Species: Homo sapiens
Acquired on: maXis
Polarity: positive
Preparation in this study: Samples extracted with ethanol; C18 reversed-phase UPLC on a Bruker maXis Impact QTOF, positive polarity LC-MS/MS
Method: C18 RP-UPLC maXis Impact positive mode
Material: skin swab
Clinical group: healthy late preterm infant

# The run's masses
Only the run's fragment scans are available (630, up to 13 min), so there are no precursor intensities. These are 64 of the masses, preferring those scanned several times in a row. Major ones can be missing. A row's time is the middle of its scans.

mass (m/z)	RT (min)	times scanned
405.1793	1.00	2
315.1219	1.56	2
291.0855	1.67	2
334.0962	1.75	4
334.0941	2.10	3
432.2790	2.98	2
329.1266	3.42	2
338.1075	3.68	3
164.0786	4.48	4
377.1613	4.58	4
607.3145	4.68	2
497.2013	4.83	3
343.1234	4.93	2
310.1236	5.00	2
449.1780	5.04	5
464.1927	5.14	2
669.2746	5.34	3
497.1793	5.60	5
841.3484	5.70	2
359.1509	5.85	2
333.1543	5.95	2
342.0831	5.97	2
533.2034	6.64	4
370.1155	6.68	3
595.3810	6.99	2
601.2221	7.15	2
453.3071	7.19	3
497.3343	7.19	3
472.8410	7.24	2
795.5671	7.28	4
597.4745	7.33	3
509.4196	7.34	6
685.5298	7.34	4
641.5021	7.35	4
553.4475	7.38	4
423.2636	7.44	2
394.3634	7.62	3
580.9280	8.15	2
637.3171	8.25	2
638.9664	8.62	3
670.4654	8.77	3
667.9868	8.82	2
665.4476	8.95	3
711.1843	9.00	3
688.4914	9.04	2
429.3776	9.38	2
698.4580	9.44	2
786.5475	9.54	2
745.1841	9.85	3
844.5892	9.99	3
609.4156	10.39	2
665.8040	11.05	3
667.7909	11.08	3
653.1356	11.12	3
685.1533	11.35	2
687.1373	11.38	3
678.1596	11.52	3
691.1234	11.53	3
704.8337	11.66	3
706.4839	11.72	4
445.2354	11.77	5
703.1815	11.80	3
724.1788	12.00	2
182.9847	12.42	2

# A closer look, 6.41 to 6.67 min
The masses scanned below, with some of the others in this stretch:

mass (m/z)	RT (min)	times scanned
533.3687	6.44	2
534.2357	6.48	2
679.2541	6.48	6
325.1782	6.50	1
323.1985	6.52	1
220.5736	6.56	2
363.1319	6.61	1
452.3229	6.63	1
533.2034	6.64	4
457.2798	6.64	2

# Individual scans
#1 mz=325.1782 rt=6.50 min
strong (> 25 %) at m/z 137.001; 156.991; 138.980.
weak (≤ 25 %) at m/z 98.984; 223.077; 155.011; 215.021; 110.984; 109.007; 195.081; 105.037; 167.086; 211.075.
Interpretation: Ion C14H30O6P+, likely [M+H]+ of C14H29O6P; structure open.
Annotated peaks: 98.984 H4O4P+; 109.007 C2H6O3P+; 110.984 CH4O4P+; 137.001 C3H6O4P+ (loss of C11H24O2); 138.980 C2H4O5P+ (loss of C12H26O); 155.011 C3H8O5P+ (loss of C11H22O); 156.991 C2H6O6P+ (loss of C12H24); 167.086 C13H11+; 211.075 C7H16O5P+ (loss of C7H14O)
Chance of each structure for C14H29O6P [M+H]+: CCCCOC(=O)COP(=O)(OCCCC)OCCCC (in silico): 0.10; other: 0.90

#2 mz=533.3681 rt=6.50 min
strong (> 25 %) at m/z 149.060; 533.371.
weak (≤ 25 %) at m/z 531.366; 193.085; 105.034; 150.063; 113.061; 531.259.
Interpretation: Tentative composition C26H54NaO9+. Another ion of the same compound would help confirm this.
Annotated peaks: 105.034 C7H5O+; 113.061 C6H9O2+; 149.060 C9H9O2+

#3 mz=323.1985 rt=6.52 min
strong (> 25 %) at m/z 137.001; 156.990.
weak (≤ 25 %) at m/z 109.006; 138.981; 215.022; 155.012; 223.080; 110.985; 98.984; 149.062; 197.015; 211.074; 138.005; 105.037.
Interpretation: Ion C15H32O5P+, likely [M+H]+ of C15H31O5P; structure open. Likely class: Organic phosphonic acids and derivatives.
Annotated peaks: 98.984 H4O4P+; 109.006 C2H6O3P+; 110.985 CH4O4P+; 137.001 C3H6O4P+ (loss of C12H26O); 138.981 C2H4O5P+ (loss of C13H28); 149.062 C9H9O2+; 211.074 C7H16O5P+ (loss of C8H16)
Chance of each structure for C15H31O5P [M+H]+: butyl 3-dibutoxyphosphorylpropanoate, CCCCOC(=O)CCP(=O)(OCCCC)OCCCC: 0.35; butyl 2-dibutoxyphosphorylpropanoate, CCCCOC(=O)C(C)P(=O)(OCCCC)OCCCC: 0.07; other: 0.58

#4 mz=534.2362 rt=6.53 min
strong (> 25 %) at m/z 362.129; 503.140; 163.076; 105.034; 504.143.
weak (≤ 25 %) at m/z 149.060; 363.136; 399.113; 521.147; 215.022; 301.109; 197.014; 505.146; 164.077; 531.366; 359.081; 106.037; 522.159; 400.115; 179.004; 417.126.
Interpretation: Composition C27H36NO10+; not identified further. A better scan would help confirm this.

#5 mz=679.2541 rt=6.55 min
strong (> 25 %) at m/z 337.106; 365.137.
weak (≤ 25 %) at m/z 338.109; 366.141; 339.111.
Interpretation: Tentative composition C38H40NaO10+. Another ion of the same compound would help confirm this.

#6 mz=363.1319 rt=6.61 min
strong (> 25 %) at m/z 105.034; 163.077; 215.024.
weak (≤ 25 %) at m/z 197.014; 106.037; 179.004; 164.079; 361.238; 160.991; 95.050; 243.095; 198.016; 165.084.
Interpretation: Ranked ion formulas (unconfirmed): C14H24N2O7P+ 0.12. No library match.

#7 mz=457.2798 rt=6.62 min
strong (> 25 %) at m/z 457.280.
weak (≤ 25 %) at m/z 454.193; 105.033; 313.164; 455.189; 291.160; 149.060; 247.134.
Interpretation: Composition C22H42NaO8+; not identified further.

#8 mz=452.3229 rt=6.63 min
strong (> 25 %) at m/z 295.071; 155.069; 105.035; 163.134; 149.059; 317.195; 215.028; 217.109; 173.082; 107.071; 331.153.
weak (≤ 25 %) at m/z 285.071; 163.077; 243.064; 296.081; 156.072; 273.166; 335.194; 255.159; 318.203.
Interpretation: Composition C22H46NO8+; not identified further. A better scan would help confirm this.
Annotated peaks: 105.035 C7H5O+; 107.071 C4H11O3+; 149.059 C9H9O2+; 155.069 C8H11O3+; 163.077 C10H11O2+; 163.134 C8H19O3+; 173.082 C8H13O4+; 217.109 C10H17O5+

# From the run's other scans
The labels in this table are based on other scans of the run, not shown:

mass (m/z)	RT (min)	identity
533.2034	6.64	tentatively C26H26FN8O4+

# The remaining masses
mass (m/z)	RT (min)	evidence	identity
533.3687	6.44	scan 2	tentatively C26H54NaO9+
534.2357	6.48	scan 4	probably C27H36NO10+
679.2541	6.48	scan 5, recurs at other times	tentatively C38H40NaO10+ (perhaps background, or a peak's tail)
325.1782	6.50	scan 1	probably C14H29O6P [M+H]+
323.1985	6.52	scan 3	probably C15H31O5P [M+H]+
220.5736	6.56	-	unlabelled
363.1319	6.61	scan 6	unlabelled
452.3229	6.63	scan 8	probably C22H46NO8+
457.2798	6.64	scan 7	probably C22H42NaO8+